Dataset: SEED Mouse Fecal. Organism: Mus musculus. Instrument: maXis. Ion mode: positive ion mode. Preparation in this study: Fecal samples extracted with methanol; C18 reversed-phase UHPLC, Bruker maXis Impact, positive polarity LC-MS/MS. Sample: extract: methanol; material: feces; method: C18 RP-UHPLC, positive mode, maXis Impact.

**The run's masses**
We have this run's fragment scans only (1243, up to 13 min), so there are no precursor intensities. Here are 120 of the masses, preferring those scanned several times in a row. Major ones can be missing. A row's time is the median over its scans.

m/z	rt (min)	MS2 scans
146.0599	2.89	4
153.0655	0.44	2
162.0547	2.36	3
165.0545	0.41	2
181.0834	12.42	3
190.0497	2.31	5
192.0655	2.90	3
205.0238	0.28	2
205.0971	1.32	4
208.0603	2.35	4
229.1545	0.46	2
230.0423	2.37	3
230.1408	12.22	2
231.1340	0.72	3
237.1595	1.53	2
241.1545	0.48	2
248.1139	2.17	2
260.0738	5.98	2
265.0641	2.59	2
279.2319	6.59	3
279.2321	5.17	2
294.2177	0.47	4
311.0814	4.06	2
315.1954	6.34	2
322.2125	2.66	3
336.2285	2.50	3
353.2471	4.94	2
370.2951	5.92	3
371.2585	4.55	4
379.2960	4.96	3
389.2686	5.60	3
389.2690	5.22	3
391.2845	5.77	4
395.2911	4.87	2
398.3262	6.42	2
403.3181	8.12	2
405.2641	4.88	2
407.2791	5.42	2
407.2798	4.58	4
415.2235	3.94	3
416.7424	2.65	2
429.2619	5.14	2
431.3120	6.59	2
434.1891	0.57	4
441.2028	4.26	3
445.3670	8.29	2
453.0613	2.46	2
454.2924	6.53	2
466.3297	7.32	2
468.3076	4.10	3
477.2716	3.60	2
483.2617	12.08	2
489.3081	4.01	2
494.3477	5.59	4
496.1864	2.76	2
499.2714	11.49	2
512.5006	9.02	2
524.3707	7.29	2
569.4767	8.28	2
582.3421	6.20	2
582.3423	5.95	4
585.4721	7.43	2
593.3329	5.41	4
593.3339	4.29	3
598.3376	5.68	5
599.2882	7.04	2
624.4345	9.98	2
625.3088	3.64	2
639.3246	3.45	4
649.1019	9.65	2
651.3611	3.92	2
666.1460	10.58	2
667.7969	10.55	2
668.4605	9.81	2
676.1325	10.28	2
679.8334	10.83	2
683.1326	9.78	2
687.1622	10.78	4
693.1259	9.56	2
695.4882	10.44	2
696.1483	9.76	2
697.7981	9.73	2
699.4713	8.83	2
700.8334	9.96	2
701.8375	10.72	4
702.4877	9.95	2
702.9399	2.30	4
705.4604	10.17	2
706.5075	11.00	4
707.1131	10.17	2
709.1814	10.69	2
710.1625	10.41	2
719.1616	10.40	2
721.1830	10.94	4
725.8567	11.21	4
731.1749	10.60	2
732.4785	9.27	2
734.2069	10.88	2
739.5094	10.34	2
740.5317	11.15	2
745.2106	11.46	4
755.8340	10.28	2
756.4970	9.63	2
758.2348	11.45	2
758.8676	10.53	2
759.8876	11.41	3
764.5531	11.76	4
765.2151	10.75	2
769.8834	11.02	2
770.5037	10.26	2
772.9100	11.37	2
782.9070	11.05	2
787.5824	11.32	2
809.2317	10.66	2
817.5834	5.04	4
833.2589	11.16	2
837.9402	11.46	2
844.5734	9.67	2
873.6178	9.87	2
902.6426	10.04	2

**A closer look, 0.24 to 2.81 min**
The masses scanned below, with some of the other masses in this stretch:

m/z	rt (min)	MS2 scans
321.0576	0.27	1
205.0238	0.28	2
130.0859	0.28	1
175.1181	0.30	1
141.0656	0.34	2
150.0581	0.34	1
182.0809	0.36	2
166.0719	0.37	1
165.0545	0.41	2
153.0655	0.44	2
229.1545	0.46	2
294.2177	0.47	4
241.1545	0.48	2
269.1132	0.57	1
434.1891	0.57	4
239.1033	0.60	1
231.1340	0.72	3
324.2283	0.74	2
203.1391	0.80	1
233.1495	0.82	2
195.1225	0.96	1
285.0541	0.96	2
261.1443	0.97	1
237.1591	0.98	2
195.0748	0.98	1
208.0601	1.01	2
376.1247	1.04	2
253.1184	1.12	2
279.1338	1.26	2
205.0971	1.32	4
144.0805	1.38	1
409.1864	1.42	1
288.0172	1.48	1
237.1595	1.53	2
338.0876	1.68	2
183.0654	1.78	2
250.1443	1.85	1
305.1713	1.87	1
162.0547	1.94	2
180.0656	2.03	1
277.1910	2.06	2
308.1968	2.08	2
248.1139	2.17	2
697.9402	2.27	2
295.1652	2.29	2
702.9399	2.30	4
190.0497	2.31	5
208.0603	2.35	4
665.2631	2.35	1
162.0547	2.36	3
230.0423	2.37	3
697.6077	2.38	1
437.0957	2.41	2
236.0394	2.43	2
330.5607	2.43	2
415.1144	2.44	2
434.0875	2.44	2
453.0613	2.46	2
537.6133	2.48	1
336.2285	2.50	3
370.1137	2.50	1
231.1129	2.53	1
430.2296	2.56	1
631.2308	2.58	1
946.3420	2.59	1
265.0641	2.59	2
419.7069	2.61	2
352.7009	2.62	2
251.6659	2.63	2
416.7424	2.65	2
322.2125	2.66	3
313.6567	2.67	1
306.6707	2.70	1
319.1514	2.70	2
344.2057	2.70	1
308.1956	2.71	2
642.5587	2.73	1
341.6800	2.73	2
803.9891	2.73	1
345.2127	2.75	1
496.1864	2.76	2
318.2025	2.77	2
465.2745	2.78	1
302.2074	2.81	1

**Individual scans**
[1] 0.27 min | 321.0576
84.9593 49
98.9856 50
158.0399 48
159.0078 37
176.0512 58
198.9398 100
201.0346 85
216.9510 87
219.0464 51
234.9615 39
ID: No confident formula. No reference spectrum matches.

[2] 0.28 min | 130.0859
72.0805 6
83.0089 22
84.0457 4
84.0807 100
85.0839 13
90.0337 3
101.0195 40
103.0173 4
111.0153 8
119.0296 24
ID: Likely formula C6H11NO2 ([M+H]+, ion C6H12NO2+). Likely class: Carboxylic acids and derivatives.
Fragment ions: m/z 84.0807 C5H10N+ loss of CH2O2; m/z 72.0805 C4H10N+ loss of C2H2O2
Structure candidates for C6H11NO2 [M+H]+, most likely first: cycloleucine, NC1(C(=O)O)CCCC1 (0.11); not listed (0.89)

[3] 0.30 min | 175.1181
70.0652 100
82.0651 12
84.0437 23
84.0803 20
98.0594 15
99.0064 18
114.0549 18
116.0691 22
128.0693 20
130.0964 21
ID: Ion formula C6H15N4O2+; adduct and structure open. Likely class: Carboxylic acids and derivatives.
Fragment ions: m/z 130.0964 C5H12N3O+ loss of CH3NO; m/z 114.0549 C5H8NO2+ loss of CH7N3; m/z 98.0594 C5H8NO+ loss of CH7N3O; m/z 84.0803 C5H10N+ loss of CH5N3O2; m/z 84.0437 C4H6NO+ loss of C2H9N3O; m/z 82.0651 C5H8N+ loss of CH7N3O2; m/z 70.0652 C4H8N+
Structure candidates, most likely first: Arginine, NC(N)=NCCCC(N)C(=O)O as [M+H]+ (0.38); 2-amino-5-(iminomethylideneamino)pentanoic acid, N=C=NCCCC(N)C(=O)O as [M+NH4]+ (0.05); not listed (0.57)

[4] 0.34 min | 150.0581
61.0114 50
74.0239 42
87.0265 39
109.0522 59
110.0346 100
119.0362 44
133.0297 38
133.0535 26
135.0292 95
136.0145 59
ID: Ion formula probably C5H12NO2S+.

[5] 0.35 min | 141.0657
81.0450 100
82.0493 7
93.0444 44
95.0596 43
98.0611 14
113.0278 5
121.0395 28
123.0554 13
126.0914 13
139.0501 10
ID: Tentatively imidazole propionate, O=C(O)CCc1c[nH]cn1 (C6H8N2O2, [M+H]+).
Fragment ions: m/z 123.0554 C6H7N2O+ loss of H2O; m/z 95.0596 C5H7N2+ loss of CH2O2; m/z 93.0444 C5H5N2+ loss of CH4O2; m/z 81.0450 C4H5N2+ loss of C2H4O2
Structure candidates for C6H8N2O2 [M+H]+, most likely first: imidazole propionate, O=C(O)CCc1c[nH]cn1 (0.65); not listed (0.35)

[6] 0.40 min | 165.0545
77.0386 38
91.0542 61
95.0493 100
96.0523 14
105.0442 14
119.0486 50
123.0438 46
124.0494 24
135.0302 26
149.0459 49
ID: Ion formula probably C9H9O3+.
Fragment ions: m/z 123.0438 C7H7O2+ loss of C2H2O; m/z 119.0486 C8H7O+ loss of CH2O2; m/z 95.0493 C6H7O+ loss of C3H2O2; m/z 91.0542 C7H7+ loss of C2H2O3; m/z 77.0386 C6H5+ loss of C3H4O3

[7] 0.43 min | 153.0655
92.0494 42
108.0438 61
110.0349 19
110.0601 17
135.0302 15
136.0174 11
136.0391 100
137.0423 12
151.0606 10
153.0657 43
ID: [M+H]+ of C7H8N2O2, probably N1-Methyl-2-pyridone-5-carboxamide, Cn1cc(C(N)=O)ccc1=O. Likely class: Pyridines and derivatives. This scan alone may not settle the call.
Fragment ions: m/z 136.0391 C7H6NO2+ loss of NH3; m/z 110.0601 C6H8NO+ loss of HNCO; m/z 108.0438 C6H6NO+ loss of CH3NO; m/z 92.0494 C6H6N+ loss of CH3NO2
Structure candidates for C7H8N2O2 [M+H]+, most likely first: N1-Methyl-2-pyridone-5-carboxamide, Cn1cc(C(N)=O)ccc1=O (0.88); not listed (0.12)

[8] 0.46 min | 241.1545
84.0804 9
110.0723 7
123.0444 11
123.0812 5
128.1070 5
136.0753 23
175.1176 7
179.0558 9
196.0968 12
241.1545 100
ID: Ion formula probably C12H21N2O3+.
Fragment ions: m/z 241.1545 precursor; m/z 196.0968 C10H14NO3+ loss of C2H7N; m/z 136.0753 C8H10NO+; m/z 128.1070 C7H14NO+; m/z 123.0812 C8H11O+; m/z 123.0444 C7H7O2+; m/z 84.0804 C5H10N+

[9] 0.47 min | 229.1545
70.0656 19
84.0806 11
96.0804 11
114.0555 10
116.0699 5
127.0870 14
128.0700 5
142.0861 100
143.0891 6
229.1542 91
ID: Tentatively Tmap, CC(C(=O)N1CCCC1C(=O)[O-])[N+](C)(C)C (C11H21N2O3, [M]+).
Fragment ions: m/z 229.1542 precursor; m/z 142.0861 C7H12NO2+ loss of C4H9NO; m/z 128.0700 C6H10NO2+; m/z 127.0870 C6H11N2O+; m/z 116.0699 C5H10NO2+; m/z 114.0555 C5H8NO2+; m/z 96.0804 C6H10N+; m/z 84.0806 C5H10N+; m/z 70.0656 C4H8N+
Structure candidates, most likely first: Tmap, CC(C(=O)N1CCCC1C(=O)[O-])[N+](C)(C)C as [M]+ (0.64); C[N+](C)(C)CCC(=O)N1CCCC1C(=O)O as [M]+ (in silico) (0.03); not listed (0.33)

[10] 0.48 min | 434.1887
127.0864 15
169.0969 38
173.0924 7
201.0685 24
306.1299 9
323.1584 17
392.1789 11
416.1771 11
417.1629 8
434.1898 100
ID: Likely formula C17H31N5O4S2 ([M+H]+, ion C17H32N5O4S2+). This scan alone may not settle the call.
Fragment ions: m/z 434.1898 precursor; m/z 417.1629 C17H29N4O4S2+ loss of NH3; m/z 416.1771 C17H30N5O3S2+ loss of H2O; m/z 392.1789 C15H30N5O3S2+ loss of C2H2O; m/z 306.1299 C12H24N3O2S2+; m/z 201.0685 C8H13N2O2S+; m/z 173.0924 C7H13N2O3+; m/z 169.0969 C8H13N2O2+; m/z 127.0864 C6H11N2O+

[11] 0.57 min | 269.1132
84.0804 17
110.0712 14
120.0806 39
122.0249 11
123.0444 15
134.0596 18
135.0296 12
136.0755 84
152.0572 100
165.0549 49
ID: [M+H]+ of C12H16N2O5; a weak lead is Ser-Tyr, NC(CO)C(=O)NC(Cc1ccc(O)cc1)C(=O)O or something close to it.
Fragment ions: m/z 165.0549 C9H9O3+; m/z 152.0572 C7H8N2O2+•; m/z 136.0755 C8H10NO+; m/z 135.0296 C4H7O5+; m/z 134.0596 C8H8NO+; m/z 123.0444 C7H7O2+; m/z 120.0806 C8H10N+; m/z 84.0804 C5H10N+

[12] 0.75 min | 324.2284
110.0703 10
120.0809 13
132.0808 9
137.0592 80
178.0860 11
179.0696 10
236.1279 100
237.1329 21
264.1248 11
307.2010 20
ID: Likely formula C17H29N3O3 ([M+H]+, ion C17H30N3O3+).
Fragment ions: m/z 307.2010 C17H27N2O3+ loss of NH3; m/z 236.1279 C13H18NO3+ loss of C4H12N2; m/z 179.0696 C10H11O3+; m/z 178.0860 C10H12NO2+; m/z 137.0592 C8H9O2+; m/z 132.0808 C9H10N+; m/z 120.0809 C8H10N+; m/z 110.0703 C5H8N3+
Structure candidates for C17H29N3O3 [M+H]+, most likely first: COc1cc(CCC(=O)NCCCNCCCCN)ccc1O (in silico) (0.07); COc1ccc(CCC(=O)NCCCNCCCCN)cc1O (in silico) (0.04); COc1cc(CCC(=O)NCCCCNCCCN)ccc1O (in silico) (0.03); not listed (0.86)

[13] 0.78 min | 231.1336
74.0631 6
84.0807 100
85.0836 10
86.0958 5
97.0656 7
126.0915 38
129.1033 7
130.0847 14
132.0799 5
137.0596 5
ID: [M+H]+ of C10H18N2O4, probably N,N'-Diacetyl-lysine, CC(=O)NCCCCC(NC(C)=O)C(=O)O.
Fragment ions: m/z 137.0596 C8H9O2+; m/z 132.0799 C9H10N+; m/z 126.0915 C7H12NO+; m/z 97.0656 C6H9O+; m/z 86.0958 C5H12N+; m/z 84.0807 C5H10N+
Structure candidates for C10H18N2O4 [M+H]+, most likely first: N,N'-Diacetyl-lysine, CC(=O)NCCCCC(NC(C)=O)C(=O)O (0.71); not listed (0.29)

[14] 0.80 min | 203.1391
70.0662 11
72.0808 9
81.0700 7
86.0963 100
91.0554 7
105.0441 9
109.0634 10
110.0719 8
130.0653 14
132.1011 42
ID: Likely formula C9H18N2O3 ([M+H]+, ion C9H19N2O3+). Likely class: Carboxylic acids and derivatives. This scan alone may not settle the call.
Fragment ions: m/z 132.1011 C6H14NO2+ loss of C3H5NO; m/z 105.0441 C6H5N2+; m/z 86.0963 C5H12N+; m/z 81.0700 C6H9+; m/z 72.0808 C4H10N+

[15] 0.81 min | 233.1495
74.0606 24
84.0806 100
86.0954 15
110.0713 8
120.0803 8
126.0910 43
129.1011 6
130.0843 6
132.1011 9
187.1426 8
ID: Likely formula C10H20N2O4 ([M+H]+, ion C10H21N2O4+). Likely class: Carboxylic acids and derivatives.
Fragment ions: m/z 132.1011 C6H14NO2+; m/z 129.1011 C6H13N2O+; m/z 126.0910 C7H12NO+; m/z 120.0803 C8H10N+; m/z 86.0954 C5H12N+; m/z 84.0806 C5H10N+; m/z 74.0606 C3H8NO+
Structure candidates for C10H20N2O4 [M+H]+, most likely first: CC(=O)NC(CCCCNCCO)C(=O)O (in silico) (0.07); 2-(6-aminohexanoylamino)-3-hydroxybutanoic acid, CC(O)C(NC(=O)CCCCCN)C(=O)O (in silico) (0.03); not listed (0.90)

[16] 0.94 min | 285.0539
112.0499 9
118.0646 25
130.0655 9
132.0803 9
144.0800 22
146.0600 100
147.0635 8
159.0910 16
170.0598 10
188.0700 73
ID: [M+H]+ of C11H12N2O5S, probably 3-(1H-indol-3-yl)-2-(sulfoamino)propanoic acid, O=C(O)C(Cc1c[nH]c2ccccc12)NS(=O)(=O)O.
Fragment ions: m/z 188.0700 C11H10NO2+ from *C(Cc1c[nH]c2ccccc12)C(=O)O; m/z 159.0910 C10H11N2+ tryptophan immonium; m/z 146.0600 C9H8NO+; m/z 144.0800 C10H10N+; m/z 132.0803 C9H10N+ from *Cc1c[nH]c2ccccc12; m/z 130.0655 C9H8N+ indolylmethyl (quinolinium); m/z 118.0646 C8H8N+ from *c1c[nH]c2ccccc12
Structure candidates for C11H12N2O5S [M+H]+, most likely first: 3-(1H-indol-3-yl)-2-(sulfoamino)propanoic acid, O=C(O)C(Cc1c[nH]c2ccccc12)NS(=O)(=O)O (0.72); not listed (0.28)

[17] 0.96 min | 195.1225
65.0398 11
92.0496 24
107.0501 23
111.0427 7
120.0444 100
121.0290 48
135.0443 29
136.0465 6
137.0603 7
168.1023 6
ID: Fragments with one fitting formula: 92.0496 C6H6N+. No confident formula. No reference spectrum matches.

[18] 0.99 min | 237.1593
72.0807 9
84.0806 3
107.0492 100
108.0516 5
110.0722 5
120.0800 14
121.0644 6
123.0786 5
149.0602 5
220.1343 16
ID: [M+H]+ of C13H20N2O2, probably N-(4-aminobutyl)-3-(4-hydroxyphenyl)propanimidic acid, NCCCCNC(=O)CCc1ccc(O)cc1.
Fragment ions: m/z 149.0602 C9H9O2+ from *C(=O)CCc1ccc(O)cc1; m/z 121.0644 C8H9O+ from *CCc1ccc(O)cc1; m/z 120.0800 C8H10N+; m/z 107.0492 C7H7O+ hydroxybenzyl; m/z 72.0807 C4H10N+ from *CCCCN
Structure candidates for C13H20N2O2 [M+H]+, most likely first: N-(4-aminobutyl)-3-(4-hydroxyphenyl)propanimidic acid, NCCCCNC(=O)CCc1ccc(O)cc1 (0.73); not listed (0.27)

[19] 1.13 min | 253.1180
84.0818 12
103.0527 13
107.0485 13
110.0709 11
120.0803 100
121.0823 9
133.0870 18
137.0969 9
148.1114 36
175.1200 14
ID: Likely formula C12H16N2O4 ([M+H]+, ion C12H17N2O4+). This scan alone may not settle the call.
Fragment ions: m/z 148.1114 C10H14N+; m/z 120.0803 C8H10N+; m/z 107.0485 C7H7O+

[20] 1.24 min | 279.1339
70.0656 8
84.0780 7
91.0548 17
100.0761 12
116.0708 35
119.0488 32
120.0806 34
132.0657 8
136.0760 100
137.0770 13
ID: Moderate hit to tyrosyl-proline, NC(Cc1ccc(O)cc1)C(=O)N1CCCC1C(=O)O; C14H18N2O4 as [M+H]+. The formula is firmer than the structure. (Carboxylic acids and derivatives).
Fragment ions: m/z 136.0760 C8H10NO+; m/z 120.0806 C8H10N+; m/z 119.0488 C8H7O+; m/z 116.0708 C5H10NO2+; m/z 91.0548 C7H7+; m/z 70.0656 C4H8N+

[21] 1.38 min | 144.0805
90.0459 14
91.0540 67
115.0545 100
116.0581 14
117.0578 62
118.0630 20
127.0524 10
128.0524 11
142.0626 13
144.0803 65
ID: Ion formula C10H10N+; adduct and structure open. Possibly formed in the source.
Fragment ions: m/z 144.0803 precursor; m/z 117.0578 C8H7N+•; m/z 115.0545 C9H7+ loss of CH3N; m/z 91.0540 C7H7+ loss of C3H3N; m/z 90.0459 C7H6+•

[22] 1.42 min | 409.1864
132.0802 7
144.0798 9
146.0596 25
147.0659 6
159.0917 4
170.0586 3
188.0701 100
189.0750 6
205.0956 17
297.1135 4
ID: Ion formula C22H25N4O4+; adduct and structure open.
Fragment ions: m/z 297.1135 C19H13N4+; m/z 188.0701 C11H10NO2+; m/z 159.0917 C10H11N2+; m/z 146.0596 C9H8NO+; m/z 144.0798 C10H10N+; m/z 132.0802 C9H10N+

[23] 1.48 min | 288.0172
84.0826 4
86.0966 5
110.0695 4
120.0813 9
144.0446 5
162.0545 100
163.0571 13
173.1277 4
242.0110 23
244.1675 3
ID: Likely formula C10H9NO7S ([M+H]+, ion C10H10NO7S+). This scan alone may not settle the call.
Fragment ions: m/z 242.0110 C9H8NO5S+ loss of CH2O2; m/z 162.0545 C9H8NO2+; m/z 144.0446 C9H6NO+; m/z 120.0813 C8H10N+
Structure candidates for C10H9NO7S [M+H]+, most likely first: O=C(O)CC1C(=O)Nc2ccc(OS(=O)(=O)O)cc21 (in silico) (0.12); not listed (0.88)

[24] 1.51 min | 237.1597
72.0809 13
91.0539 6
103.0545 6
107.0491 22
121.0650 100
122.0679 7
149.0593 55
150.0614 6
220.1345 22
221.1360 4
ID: Likely formula C13H20N2O2 ([M+H]+, ion C13H21N2O2+). Likely class: Benzene and substituted derivatives.
Fragment ions: m/z 149.0593 C9H9O2+ loss of C4H12N2; m/z 121.0650 C8H9O+; m/z 107.0491 C7H7O+; m/z 103.0545 C8H7+; m/z 91.0539 C7H7+; m/z 72.0809 C4H10N+
Structure candidates for C13H20N2O2 [M+H]+, most likely first: NCCCCNC(=O)CCc1cccc(O)c1 (in silico) (0.17); N-(4-aminobutyl)-3-(2-hydroxyphenyl)propanamide, NCCCCNC(=O)CCc1ccccc1O (0.05); not listed (0.78)

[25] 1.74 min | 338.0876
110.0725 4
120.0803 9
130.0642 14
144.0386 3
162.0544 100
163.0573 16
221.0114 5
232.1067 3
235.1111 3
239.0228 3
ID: Likely formula C15H15NO8 ([M+H]+, ion C15H16NO8+). Likely class: Organooxygen compounds.
Fragment ions: m/z 162.0544 C9H8NO2+; m/z 130.0642 C9H8N+; m/z 120.0803 C8H10N+

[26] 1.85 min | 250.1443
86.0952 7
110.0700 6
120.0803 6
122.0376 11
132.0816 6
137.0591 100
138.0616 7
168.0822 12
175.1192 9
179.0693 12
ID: Ion formula C14H20NO3+; adduct and structure open.
Fragment ions: m/z 179.0693 C10H11O3+ loss of C4H9N; m/z 137.0591 C8H9O2+; m/z 120.0803 C8H10N+

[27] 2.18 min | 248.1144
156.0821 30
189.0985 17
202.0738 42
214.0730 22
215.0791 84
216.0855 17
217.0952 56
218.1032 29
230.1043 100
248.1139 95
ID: Likely formula C11H13N5O2 ([M+H]+, ion C11H14N5O2+).
Fragment ions: m/z 248.1139 precursor; m/z 230.1043 C11H12N5O+ loss of H2O; m/z 218.1032 C10H12N5O+ loss of CH2O; m/z 217.0952 C10H11N5O+•; m/z 215.0791 C10H9N5O+•; m/z 214.0730 C10H8N5O+
Structure candidates for C11H13N5O2 [M+H]+, most likely first: CC(CO)c1cn2c3nc[nH]c3c(=O)n(C)c2n1 (in silico) (0.17); not listed (0.83)

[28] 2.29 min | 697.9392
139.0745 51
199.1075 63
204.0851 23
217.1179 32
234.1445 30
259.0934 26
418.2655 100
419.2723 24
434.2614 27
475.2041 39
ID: No confident formula. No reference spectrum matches.

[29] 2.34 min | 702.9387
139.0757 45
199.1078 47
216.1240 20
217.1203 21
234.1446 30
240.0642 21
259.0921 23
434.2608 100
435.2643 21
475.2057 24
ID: Fragments with one fitting formula: 139.0757 C8H11O2+. No confident formula. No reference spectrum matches.

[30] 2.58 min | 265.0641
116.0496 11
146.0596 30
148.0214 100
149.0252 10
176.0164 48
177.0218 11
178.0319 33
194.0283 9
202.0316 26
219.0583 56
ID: Likely formula C12H12N2O3S ([M+H]+, ion C12H13N2O3S+). This scan alone may not settle the call.
Fragment ions: m/z 219.0583 C11H11N2OS+ loss of CH2O2; m/z 202.0316 C11H8NOS+ loss of CH5NO2; m/z 178.0319 C9H8NOS+ loss of C3H5NO2; m/z 176.0164 C9H6NOS+ loss of C3H7NO2; m/z 148.0214 C8H6NS+; m/z 146.0596 C9H8NO+; m/z 116.0496 C8H6N+
Structure candidates for C12H12N2O3S [M+H]+, most likely first: NC(CSc1cc(O)cc2cccnc12)C(=O)O (in silico) (0.07); NC(CSc1cc[n+]([O-])c2ccccc12)C(=O)O (0.04); NC(CSc1[nH]c2ccccc2c1C=O)C(=O)O (in silico) (0.03); not listed (0.86)

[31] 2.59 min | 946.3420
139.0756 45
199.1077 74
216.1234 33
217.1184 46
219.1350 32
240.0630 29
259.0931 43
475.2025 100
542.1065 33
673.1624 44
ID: Fragments with one fitting formula: 139.0756 C8H11O2+. No confident formula. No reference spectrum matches.

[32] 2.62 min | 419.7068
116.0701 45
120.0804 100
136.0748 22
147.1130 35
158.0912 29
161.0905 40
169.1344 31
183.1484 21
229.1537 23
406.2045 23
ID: Fragments with one fitting formula: 147.1130 C6H15N2O2+, 120.0804 C8H10N+, 116.0701 C5H10NO2+. Often a marker: 120.0804 (phenylalanine immonium); isomers are possible. No confident formula. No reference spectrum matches.

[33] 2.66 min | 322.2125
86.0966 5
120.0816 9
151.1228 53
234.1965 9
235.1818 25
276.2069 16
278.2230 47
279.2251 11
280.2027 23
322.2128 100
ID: Ion formula C17H28N3O3+; adduct and structure open. This scan alone may not settle the call.
Fragment ions: m/z 322.2128 precursor; m/z 278.2230 C16H28N3O+ loss of CO2; m/z 276.2069 C16H26N3O+ loss of CH2O2; m/z 234.1965 C14H24N3+ loss of C3H4O3; m/z 151.1228 C9H15N2+; m/z 86.0966 C5H12N+

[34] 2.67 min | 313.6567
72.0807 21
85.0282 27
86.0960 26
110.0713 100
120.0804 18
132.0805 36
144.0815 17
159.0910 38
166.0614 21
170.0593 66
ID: Fragments with one fitting formula: 86.0960 C5H12N+, 85.0282 C4H5O2+, 72.0807 C4H10N+. Often a marker: 86.0960 (leucine or isoleucine immonium); isomers are possible. No confident formula. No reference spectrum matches.

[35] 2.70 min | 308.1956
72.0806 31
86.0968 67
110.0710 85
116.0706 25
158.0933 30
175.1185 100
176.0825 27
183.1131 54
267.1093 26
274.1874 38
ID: Ion formula probably C16H26N3O3+. This scan alone may not settle the call.
Fragment ions: m/z 183.1131 C9H15N2O2+; m/z 116.0706 C5H10NO2+; m/z 110.0710 C5H8N3+; m/z 86.0968 C5H12N+; m/z 72.0806 C4H10N+

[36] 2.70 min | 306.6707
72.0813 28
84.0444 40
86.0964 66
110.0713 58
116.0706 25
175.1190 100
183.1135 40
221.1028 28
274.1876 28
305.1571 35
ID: Fragments with one fitting formula: 86.0964 C5H12N+, 84.0444 C4H6NO+, 72.0813 C4H10N+. Often a marker: 86.0964 (leucine or isoleucine immonium), 84.0444 (glutamate or glutamine fragment); isomers are possible. No confident formula. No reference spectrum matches.

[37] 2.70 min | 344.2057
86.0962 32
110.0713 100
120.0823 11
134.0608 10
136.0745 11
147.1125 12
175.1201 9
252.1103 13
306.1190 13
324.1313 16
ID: Fragments with one fitting formula: 147.1125 C6H15N2O2+, 86.0962 C5H12N+. Often a marker: 86.0962 (leucine or isoleucine immonium); isomers are possible. No confident formula. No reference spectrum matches.

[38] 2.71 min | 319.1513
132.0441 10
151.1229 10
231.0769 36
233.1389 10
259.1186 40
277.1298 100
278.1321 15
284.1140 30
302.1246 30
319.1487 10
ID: Ion formula probably C14H19N6O3+. This scan alone may not settle the call.
Fragment ions: m/z 319.1487 precursor; m/z 302.1246 C14H16N5O3+ loss of NH3; m/z 284.1140 C14H14N5O2+ loss of H2O + NH3; m/z 277.1298 C13H17N4O3+ loss of CH2N2; m/z 259.1186 C13H15N4O2+ loss of CH4N2O; m/z 233.1389 C12H17N4O+ loss of C2H2N2O2; m/z 231.0769 C12H11N2O3+ loss of C2H8N4; m/z 151.1229 C9H15N2+; m/z 132.0441 C8H6NO+

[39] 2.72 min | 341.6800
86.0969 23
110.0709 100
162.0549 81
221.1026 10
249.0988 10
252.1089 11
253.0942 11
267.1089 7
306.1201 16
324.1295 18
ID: Fragments with one fitting formula: 110.0709 C5H8N3+, 86.0969 C5H12N+. Often a marker: 110.0709 (histidine immonium), 86.0969 (leucine or isoleucine immonium); isomers are possible. No confident formula. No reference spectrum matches.

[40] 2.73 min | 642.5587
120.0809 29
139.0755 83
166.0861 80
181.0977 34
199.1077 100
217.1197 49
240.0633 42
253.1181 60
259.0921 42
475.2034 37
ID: Fragments with one fitting formula: 139.0755 C8H11O2+, 120.0809 C8H10N+. Often a marker: 120.0809 (phenylalanine immonium); isomers are possible. No confident formula. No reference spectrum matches.

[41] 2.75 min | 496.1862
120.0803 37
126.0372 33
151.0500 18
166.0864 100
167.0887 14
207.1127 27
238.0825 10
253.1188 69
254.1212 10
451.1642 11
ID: Neutral losses: CH3NO to 451.1642. Fragments with one fitting formula: 166.0864 C9H12NO2+, 120.0803 C8H10N+. Often a marker: 120.0803 (phenylalanine immonium); isomers are possible. No confident formula. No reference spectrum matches.

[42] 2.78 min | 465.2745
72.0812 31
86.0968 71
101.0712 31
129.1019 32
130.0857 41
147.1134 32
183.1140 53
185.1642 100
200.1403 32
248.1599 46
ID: Fragments with one fitting formula: 129.1019 C6H13N2O+, 101.0712 C4H9N2O+, 86.0968 C5H12N+, 72.0812 C4H10N+. Often a marker: 86.0968 (leucine or isoleucine immonium); isomers are possible. No confident formula. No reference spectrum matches.

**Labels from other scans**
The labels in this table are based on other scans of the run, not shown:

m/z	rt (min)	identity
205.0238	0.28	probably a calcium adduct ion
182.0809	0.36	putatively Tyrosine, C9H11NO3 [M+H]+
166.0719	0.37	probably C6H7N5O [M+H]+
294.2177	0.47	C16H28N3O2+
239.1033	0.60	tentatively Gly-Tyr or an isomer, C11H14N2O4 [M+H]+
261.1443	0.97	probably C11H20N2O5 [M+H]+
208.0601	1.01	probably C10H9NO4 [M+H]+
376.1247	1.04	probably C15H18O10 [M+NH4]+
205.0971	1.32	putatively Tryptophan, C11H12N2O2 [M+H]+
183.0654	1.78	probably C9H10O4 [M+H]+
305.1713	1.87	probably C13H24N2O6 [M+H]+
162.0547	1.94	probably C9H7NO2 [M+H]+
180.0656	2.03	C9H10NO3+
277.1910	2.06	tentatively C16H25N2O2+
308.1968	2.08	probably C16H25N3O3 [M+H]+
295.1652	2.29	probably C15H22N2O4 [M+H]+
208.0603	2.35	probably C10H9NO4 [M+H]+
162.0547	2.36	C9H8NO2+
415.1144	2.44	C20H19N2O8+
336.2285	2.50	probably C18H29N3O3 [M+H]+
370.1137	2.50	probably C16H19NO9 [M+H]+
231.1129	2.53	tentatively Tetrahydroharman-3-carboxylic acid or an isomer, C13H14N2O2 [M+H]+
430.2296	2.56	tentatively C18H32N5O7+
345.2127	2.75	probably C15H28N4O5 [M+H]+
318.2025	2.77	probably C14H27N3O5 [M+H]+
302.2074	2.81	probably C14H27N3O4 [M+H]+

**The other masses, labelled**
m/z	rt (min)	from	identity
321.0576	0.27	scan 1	no label
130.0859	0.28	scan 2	probably C6H11NO2 [M+H]+
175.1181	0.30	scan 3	C6H15N4O2+
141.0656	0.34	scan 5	tentatively imidazole propionate, C6H8N2O2 [M+H]+
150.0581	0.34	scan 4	tentatively C5H12NO2S+
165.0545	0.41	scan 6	tentatively C9H9O3+
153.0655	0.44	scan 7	likely N1-Methyl-2-pyridone-5-carboxamide, C7H8N2O2 [M+H]+
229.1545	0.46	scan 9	tentatively Tmap, C11H21N2O3 [M]+
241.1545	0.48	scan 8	tentatively C12H21N2O3+
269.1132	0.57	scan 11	tentatively Ser-Tyr or an isomer, C12H16N2O5 [M+H]+
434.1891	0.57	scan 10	probably C17H31N5O4S2 [M+H]+
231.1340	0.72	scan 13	likely N,N'-Diacetyl-lysine, C10H18N2O4 [M+H]+
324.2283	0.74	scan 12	probably C17H29N3O3 [M+H]+
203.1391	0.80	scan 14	probably C9H18N2O3 [M+H]+
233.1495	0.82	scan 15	probably C10H20N2O4 [M+H]+
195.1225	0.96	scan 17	no label
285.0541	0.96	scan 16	likely 3-(1H-indol-3-yl)-2-(sulfoamino)propanoic acid, C11H12N2O5S [M+H]+
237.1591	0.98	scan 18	likely N-(4-aminobutyl)-3-(4-hydroxyphenyl)propanimidic acid, C13H20N2O2 [M+H]+
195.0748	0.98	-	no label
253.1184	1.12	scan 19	probably C12H16N2O4 [M+H]+
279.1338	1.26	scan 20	tentatively tyrosyl-proline or an isomer, C14H18N2O4 [M+H]+
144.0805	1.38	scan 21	C10H10N+
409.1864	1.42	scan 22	C22H25N4O4+
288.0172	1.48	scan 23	probably C10H9NO7S [M+H]+
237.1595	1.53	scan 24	probably C13H20N2O2 [M+H]+
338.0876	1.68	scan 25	probably C15H15NO8 [M+H]+
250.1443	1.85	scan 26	C14H20NO3+
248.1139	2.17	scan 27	probably C11H13N5O2 [M+H]+
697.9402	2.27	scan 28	no label
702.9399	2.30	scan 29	no label
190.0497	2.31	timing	probably [M+H-H2O]+ of the molecule that gives 208.0603 (C10H9NO4)
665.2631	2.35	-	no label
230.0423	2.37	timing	probably [M+Na]+ of the molecule that gives 208.0603 (C10H9NO4)
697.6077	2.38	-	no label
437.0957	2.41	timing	probably [2M+Na]+ of the molecule that gives 208.0603 (C10H9NO4)
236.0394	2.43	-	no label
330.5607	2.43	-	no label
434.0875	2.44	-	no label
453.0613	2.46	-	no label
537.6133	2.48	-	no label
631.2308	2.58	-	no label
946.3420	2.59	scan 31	no label
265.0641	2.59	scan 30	probably C12H12N2O3S [M+H]+
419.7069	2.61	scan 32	no label
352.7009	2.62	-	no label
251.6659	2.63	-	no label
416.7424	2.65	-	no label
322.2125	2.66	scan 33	probably C17H28N3O3+
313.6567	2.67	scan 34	no label
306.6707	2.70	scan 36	no label
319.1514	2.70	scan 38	tentatively C14H19N6O3+
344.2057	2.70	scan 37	no label
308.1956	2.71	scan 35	tentatively C16H26N3O3+
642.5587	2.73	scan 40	no label
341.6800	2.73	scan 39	no label
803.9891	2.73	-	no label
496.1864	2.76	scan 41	no label
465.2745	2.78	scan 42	no label

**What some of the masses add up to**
- At 2.35 min, 4 masses probably come from one molecule, C10H9NO4: 208.0603 [M+H]+, 230.0423 [M+Na]+, 190.0497 [M+H-H2O]+ and 437.0957 [2M+Na]+.